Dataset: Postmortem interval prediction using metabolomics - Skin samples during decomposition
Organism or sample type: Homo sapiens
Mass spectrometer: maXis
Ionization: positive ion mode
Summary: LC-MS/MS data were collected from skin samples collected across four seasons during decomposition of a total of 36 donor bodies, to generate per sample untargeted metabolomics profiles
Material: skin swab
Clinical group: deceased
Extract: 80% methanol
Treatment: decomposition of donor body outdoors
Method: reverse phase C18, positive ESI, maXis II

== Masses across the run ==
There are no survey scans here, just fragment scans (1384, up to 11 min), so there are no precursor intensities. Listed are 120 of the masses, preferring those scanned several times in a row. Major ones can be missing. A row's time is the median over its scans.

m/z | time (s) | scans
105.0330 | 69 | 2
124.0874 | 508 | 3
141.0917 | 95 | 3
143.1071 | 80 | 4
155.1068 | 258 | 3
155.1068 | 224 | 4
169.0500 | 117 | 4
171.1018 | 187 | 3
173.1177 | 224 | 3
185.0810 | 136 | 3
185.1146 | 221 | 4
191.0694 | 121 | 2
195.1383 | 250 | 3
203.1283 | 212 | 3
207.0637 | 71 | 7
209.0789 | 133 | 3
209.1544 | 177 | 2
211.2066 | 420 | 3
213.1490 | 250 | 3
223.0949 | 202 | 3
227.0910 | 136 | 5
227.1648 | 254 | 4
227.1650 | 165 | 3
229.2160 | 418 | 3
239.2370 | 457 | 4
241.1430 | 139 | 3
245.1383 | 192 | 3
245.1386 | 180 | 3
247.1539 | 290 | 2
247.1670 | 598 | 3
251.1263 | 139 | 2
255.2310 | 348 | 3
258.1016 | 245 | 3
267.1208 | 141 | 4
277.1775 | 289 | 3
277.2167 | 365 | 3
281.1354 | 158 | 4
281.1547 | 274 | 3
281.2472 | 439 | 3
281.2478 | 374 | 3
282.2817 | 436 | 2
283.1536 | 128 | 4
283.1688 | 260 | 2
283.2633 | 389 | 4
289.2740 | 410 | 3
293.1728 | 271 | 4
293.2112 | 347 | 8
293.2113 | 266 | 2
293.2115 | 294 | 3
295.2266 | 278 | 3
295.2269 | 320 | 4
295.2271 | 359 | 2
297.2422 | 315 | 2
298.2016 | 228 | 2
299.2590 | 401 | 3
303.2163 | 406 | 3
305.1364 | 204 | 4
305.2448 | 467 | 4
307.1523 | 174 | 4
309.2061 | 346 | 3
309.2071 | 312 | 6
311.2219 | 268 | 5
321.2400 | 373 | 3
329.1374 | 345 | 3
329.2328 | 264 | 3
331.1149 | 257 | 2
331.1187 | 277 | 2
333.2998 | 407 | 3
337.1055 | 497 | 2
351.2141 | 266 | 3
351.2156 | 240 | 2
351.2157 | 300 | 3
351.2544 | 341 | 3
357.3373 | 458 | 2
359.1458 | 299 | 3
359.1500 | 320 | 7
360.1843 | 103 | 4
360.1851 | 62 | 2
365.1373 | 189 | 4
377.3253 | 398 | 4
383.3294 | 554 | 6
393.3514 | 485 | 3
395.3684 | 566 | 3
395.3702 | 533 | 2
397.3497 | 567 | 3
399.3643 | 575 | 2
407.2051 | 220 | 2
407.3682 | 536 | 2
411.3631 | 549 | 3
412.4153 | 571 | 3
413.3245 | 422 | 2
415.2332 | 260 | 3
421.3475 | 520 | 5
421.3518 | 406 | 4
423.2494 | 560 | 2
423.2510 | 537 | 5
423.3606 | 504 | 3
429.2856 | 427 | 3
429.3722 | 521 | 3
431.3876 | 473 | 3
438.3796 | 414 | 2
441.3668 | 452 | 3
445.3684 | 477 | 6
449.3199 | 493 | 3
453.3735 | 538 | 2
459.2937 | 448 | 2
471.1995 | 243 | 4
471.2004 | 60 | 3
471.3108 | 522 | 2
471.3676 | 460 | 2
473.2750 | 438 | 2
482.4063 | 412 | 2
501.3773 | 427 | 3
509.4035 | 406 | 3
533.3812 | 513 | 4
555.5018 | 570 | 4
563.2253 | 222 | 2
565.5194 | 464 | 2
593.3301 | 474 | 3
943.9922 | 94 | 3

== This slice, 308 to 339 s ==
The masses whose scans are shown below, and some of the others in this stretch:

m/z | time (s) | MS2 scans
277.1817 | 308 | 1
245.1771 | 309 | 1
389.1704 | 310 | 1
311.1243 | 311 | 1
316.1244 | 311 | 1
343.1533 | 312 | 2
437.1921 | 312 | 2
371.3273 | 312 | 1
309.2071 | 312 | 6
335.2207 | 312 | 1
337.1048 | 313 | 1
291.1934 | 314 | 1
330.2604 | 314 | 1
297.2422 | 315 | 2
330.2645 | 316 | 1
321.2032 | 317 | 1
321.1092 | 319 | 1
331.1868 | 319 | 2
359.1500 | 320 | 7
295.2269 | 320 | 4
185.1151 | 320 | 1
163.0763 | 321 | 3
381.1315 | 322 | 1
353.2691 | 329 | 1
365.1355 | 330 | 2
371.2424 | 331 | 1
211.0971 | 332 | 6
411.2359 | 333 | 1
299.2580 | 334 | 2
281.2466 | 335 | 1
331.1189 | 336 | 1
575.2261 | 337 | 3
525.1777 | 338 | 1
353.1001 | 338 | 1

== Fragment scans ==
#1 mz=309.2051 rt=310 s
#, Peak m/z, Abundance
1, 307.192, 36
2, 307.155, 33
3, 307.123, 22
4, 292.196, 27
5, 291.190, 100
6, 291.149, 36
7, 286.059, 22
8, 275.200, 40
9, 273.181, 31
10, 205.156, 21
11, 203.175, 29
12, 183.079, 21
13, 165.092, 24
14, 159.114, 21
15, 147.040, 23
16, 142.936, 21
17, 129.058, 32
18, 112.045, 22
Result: No confident match or formula.

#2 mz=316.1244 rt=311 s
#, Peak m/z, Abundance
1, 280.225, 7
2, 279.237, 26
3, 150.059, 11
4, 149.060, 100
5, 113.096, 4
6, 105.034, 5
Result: [M+H]+ of C18H18O5; a weak lead is Diethylene glycol dibenzoate, O=C(OCCOCCOC(=O)c1ccccc1)c1ccccc1 or something close to it. What was isolated is the M+1 isotope of that ion.

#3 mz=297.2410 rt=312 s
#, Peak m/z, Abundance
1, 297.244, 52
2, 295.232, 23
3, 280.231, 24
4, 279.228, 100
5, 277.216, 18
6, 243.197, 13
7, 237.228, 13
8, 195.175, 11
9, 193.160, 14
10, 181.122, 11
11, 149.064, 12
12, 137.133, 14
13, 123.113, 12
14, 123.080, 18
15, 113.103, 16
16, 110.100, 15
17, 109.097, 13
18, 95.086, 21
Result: Best ion formula, uncertain: C18H33O3+.

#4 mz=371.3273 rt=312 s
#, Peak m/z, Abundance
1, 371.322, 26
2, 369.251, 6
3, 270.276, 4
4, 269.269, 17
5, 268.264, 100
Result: The ion is C21H43N2O3+. A better scan would help confirm this.
Peak formulas, by exact mass: 268.264 C17H34NO+

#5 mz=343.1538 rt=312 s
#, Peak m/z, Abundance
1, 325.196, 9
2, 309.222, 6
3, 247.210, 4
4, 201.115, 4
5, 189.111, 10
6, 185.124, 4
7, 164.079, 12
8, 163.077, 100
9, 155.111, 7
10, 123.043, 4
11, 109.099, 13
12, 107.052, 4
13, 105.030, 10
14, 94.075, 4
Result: [M+H]+ of C20H22O5, probably Di(propylene glycol) dibenzoate, CC(COCC(C)OC(=O)c1ccccc1)OC(=O)c1ccccc1.
Candidates for C20H22O5 [M+H]+, with the chance of each: 0.83 Di(propylene glycol) dibenzoate, CC(COCC(C)OC(=O)c1ccccc1)OC(=O)c1ccccc1 | 0.04 2-(2-benzoyloxypropoxy)propyl benzoate, CC(COC(=O)c1ccccc1)OCC(C)OC(=O)c1ccccc1 | 0.13 other
Peak formulas, by exact mass: 189.111 C9H17O4+ | 163.077 C10H11O2+ (piece *CC(C)OC(=O)c1ccccc1) | 123.043 C7H7O2+ (piece *OC(=O)c1ccccc1)

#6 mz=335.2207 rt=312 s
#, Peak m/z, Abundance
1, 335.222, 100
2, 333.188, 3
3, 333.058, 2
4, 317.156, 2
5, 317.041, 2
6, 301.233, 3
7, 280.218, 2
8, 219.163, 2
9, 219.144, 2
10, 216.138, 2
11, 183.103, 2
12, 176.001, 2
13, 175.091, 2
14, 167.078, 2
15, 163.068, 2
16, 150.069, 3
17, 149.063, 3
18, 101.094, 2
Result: Best ion formula, uncertain: C20H31O4+. A better scan would help confirm this.

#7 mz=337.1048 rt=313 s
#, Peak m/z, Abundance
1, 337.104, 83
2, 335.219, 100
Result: Best ion formula, uncertain: C18H18NaO5+. Another ion of the same compound would help confirm this.

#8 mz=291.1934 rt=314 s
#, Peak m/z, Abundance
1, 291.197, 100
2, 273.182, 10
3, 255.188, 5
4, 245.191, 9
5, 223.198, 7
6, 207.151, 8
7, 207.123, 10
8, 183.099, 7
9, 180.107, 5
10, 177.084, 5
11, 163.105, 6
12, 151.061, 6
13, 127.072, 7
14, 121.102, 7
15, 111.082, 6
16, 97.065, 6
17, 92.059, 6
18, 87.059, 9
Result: The ion is C18H27O3+. A better scan would help confirm this.

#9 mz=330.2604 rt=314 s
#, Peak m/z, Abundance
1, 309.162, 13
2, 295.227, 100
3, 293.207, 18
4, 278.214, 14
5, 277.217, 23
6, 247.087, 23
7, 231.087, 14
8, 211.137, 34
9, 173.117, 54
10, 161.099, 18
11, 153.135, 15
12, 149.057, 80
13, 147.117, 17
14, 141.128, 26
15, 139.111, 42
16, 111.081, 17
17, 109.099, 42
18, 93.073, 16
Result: Best ion formula, uncertain: C18H36NO4+.

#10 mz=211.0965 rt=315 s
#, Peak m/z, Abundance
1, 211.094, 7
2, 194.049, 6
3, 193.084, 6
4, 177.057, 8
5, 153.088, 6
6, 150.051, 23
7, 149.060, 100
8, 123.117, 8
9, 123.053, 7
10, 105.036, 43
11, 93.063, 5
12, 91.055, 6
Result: [M+H]+ of C11H14O4, probably 2-(2-Hydroxyethoxy)ethyl benzoate, O=C(OCCOCCO)c1ccccc1. A better scan would help confirm this.
Candidates for C11H14O4 [M+H]+, with the chance of each: 0.76 2-(2-Hydroxyethoxy)ethyl benzoate, O=C(OCCOCCO)c1ccccc1 | 0.24 other
Peak formulas, by exact mass: 211.094 precursor | 193.084 C11H13O3+ (loss of H2O) | 149.060 C9H9O2+ (piece *CCOC(=O)c1ccccc1) | 123.117 C9H15+ (loss of C2O4) | 91.055 C7H7+

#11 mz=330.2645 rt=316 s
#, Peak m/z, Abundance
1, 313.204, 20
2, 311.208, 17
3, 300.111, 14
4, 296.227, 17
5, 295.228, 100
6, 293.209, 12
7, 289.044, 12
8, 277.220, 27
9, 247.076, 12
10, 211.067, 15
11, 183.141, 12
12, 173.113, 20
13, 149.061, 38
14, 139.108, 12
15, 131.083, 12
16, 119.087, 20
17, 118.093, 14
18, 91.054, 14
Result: Best ion formula, uncertain: C18H36NO4+. Much of the strong signal is not assigned to this ion.

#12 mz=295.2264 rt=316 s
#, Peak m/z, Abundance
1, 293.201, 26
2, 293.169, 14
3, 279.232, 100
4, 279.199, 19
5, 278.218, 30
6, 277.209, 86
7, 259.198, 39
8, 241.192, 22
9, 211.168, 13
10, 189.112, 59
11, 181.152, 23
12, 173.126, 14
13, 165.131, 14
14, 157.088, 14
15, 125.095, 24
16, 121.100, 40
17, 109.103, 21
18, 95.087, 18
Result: Small ions: 109.103 C8H13+, 95.087 C7H11+.

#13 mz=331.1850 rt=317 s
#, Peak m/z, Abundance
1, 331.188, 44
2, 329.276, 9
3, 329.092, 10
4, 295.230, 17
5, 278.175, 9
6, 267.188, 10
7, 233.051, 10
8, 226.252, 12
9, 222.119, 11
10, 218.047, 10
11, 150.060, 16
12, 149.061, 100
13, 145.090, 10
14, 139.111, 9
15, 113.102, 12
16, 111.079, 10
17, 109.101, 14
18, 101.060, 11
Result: Probably FA 18:4;O2, C18H28O4, as [M+Na]+. Another ion of the same compound would help confirm this.
Peak formulas, by exact mass: 331.188 precursor | 149.061 C9H9O2+ | 139.111 C9H15O+ | 109.101 C8H13+ | 101.060 C5H9O2+

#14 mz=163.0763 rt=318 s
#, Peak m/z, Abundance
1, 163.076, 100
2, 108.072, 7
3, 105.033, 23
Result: The ion is C10H11O2+. A better scan would help confirm this.
Candidates, with the chance of each: 0.30 Allyl benzoate, C=CCOC(=O)c1ccccc1 as [M+H]+ | 0.09 Benzoylacetone, CC(=O)CC(=O)c1ccccc1 as [M+H]+ | 0.05 3-hydroxypropyl benzoate, O=C(OCCCO)c1ccccc1 as [M+H-H2O]+ | 0.56 other
Peak formulas, by exact mass: 163.076 precursor | 105.033 C7H5O+ (loss of C3H6O)

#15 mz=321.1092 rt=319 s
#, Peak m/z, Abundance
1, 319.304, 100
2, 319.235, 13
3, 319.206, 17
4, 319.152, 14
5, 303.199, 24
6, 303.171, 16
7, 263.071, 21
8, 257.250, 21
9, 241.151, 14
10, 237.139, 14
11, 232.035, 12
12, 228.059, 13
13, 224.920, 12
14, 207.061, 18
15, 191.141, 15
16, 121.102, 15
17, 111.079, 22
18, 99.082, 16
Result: Mass differences fit SO3 to 241.151. Small ions: 121.102 C9H13+, 99.082 C6H11O+.

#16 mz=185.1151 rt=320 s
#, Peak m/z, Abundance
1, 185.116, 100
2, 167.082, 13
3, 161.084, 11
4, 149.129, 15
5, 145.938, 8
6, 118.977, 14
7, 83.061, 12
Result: Best ion formula, uncertain: C10H17O3+. A better scan would help confirm this.

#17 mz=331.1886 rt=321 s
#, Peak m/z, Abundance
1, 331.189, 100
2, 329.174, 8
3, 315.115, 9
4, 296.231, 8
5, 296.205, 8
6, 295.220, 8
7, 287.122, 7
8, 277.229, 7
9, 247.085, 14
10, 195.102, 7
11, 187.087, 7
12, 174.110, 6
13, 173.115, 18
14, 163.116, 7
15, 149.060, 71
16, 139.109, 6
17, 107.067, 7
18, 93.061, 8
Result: Best ion formula, uncertain: C20H27O4+. A better scan would help confirm this.

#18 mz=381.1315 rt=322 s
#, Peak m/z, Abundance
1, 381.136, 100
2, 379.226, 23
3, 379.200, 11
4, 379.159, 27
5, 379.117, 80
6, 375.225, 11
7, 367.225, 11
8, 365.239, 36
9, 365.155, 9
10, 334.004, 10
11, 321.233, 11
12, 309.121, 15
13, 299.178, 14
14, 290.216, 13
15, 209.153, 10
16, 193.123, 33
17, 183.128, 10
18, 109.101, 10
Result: Best ion formula, uncertain: C20H22NaO6+. Another ion of the same compound would help confirm this.

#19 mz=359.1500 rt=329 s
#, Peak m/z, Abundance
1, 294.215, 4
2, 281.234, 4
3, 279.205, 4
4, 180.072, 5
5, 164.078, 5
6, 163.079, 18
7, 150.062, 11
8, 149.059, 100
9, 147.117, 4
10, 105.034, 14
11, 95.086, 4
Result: [M+H]+ of C20H22O6, probably Triethylene glycol dibenzoate, O=C(OCCOCCOCCOC(=O)c1ccccc1)c1ccccc1.
Candidates for C20H22O6 [M+H]+, with the chance of each: 0.83 Triethylene glycol dibenzoate, O=C(OCCOCCOCCOC(=O)c1ccccc1)c1ccccc1 | 0.17 other
Peak formulas, by exact mass: 149.059 C9H9O2+ (piece *CCOC(=O)c1ccccc1) | 147.117 C11H15+ | 105.034 C7H5O+ benzoyl | 95.086 C7H11+

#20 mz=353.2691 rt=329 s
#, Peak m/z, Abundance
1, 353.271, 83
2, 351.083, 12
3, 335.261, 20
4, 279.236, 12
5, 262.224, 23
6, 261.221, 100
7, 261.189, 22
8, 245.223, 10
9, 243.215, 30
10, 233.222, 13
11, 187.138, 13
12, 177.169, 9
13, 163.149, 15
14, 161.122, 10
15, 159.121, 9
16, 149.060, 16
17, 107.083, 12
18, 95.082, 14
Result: Likely formula C21H36O4 ([M+H]+, ion C21H37O4+). Likely class: Fatty Acyls.
Peak formulas, by exact mass: 353.271 precursor | 335.261 C21H35O3+ (loss of H2O) | 261.221 C18H29O+ (loss of C3H8O3) | 163.149 C12H19+ | 149.060 C9H9O2+

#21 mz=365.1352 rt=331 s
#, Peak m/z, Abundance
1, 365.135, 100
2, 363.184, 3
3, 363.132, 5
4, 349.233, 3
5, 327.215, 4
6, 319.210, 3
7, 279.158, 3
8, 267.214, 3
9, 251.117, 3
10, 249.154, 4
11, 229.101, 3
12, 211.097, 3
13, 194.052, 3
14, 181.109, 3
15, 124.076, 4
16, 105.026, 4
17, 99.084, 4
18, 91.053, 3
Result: Best ion formula, uncertain: C20H22NaO5+. Another ion of the same compound would help confirm this.

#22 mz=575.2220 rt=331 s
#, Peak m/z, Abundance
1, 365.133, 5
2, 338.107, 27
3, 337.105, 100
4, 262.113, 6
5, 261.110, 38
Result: Best ion formula, uncertain: C31H36NaO9+.
Peak formulas, by exact mass: 365.133 C20H22NaO5+

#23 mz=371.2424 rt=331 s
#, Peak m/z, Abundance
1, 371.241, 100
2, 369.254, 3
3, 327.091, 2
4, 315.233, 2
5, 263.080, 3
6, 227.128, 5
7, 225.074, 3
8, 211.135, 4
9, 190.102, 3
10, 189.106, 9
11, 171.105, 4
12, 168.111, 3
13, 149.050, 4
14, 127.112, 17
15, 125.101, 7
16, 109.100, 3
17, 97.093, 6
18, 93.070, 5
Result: Best ion formula, uncertain: C20H35O6+. Another ion of the same compound would help confirm this.

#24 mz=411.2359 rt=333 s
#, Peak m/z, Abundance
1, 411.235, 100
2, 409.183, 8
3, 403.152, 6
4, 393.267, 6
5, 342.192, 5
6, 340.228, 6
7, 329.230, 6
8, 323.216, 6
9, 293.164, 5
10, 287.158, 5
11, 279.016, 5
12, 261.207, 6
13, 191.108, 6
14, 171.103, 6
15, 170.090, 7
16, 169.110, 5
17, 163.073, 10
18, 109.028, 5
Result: The ion is C20H36NaO7+. Another ion of the same compound would help confirm this.

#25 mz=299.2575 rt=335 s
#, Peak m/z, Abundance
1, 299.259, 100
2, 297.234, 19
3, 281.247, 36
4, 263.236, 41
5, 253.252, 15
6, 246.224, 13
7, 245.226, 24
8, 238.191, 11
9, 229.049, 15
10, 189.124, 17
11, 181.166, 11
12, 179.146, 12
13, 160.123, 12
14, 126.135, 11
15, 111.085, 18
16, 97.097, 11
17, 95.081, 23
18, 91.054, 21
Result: The ion is C18H35O3+.

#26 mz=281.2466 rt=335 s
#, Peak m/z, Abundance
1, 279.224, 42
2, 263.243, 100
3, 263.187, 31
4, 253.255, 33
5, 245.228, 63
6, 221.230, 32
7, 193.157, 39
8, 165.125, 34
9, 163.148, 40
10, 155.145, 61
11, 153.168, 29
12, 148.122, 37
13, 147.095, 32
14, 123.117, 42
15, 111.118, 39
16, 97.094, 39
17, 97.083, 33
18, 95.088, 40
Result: Mass differences fit CO to 253.255, 2 H2O to 245.228. Small ions: 155.145 C10H19O+, 123.117 C9H15+, 111.118 C8H15+.

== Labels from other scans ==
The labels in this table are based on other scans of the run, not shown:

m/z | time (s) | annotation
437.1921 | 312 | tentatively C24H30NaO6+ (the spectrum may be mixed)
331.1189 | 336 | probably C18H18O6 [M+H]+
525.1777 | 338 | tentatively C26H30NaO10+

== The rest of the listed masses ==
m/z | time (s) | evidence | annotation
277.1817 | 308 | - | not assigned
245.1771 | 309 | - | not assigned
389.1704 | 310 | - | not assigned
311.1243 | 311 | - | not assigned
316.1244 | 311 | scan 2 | perhaps an isotope peak of C18H19O5+
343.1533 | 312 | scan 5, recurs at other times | likely Di(propylene glycol) dibenzoate, C20H22O5 [M+H]+, usually a lab contaminant (perhaps background, or a peak's tail)
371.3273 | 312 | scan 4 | probably C21H43N2O3+
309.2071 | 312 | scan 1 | not assigned
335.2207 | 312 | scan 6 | tentatively C20H31O4+
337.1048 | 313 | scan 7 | tentatively C18H18NaO5+
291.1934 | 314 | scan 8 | probably C18H27O3+
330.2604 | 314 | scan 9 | tentatively C18H36NO4+
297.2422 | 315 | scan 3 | tentatively C18H33O3+
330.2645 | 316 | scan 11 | tentatively C18H36NO4+ (the spectrum may be mixed)
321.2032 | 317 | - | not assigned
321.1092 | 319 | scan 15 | not assigned
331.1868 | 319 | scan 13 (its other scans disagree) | likely FA 18:4;O2, C18H28O4 [M+Na]+
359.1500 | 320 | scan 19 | likely Triethylene glycol dibenzoate, C20H22O6 [M+H]+, usually a lab contaminant
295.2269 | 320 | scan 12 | not assigned
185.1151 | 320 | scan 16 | tentatively C10H17O3+
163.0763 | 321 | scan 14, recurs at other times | probably C10H11O2+ (perhaps background, or a peak's tail)
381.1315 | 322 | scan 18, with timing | probably [M+Na]+ of the molecule that gives 359.1500 (likely Triethylene glycol dibenzoate), usually a lab contaminant
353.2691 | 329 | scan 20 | probably C21H36O4 [M+H]+
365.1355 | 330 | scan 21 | tentatively C20H22NaO5+
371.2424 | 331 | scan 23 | tentatively C20H35O6+
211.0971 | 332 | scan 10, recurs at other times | likely 2-(2-Hydroxyethoxy)ethyl benzoate, C11H14O4 [M+H]+, usually a lab contaminant (perhaps background, or a peak's tail)
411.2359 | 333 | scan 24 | probably C20H36NaO7+
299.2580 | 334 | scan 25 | probably C18H35O3+
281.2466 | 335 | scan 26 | not assigned
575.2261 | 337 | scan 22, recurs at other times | tentatively C31H36NaO9+ (perhaps background, or a peak's tail)
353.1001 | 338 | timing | probably [M+Na]+ of the molecule that gives 331.1189 (C18H18O6)

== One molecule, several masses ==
- At 320 s, 2 masses probably come from one molecule, likely Triethylene glycol dibenzoate (C20H22O6), usually a lab contaminant: 359.1500 [M+H]+ and 381.1315 [M+Na]+.
- At 336 s, 2 masses probably come from one molecule, C18H18O6: 331.1189 [M+H]+ and 353.1001 [M+Na]+.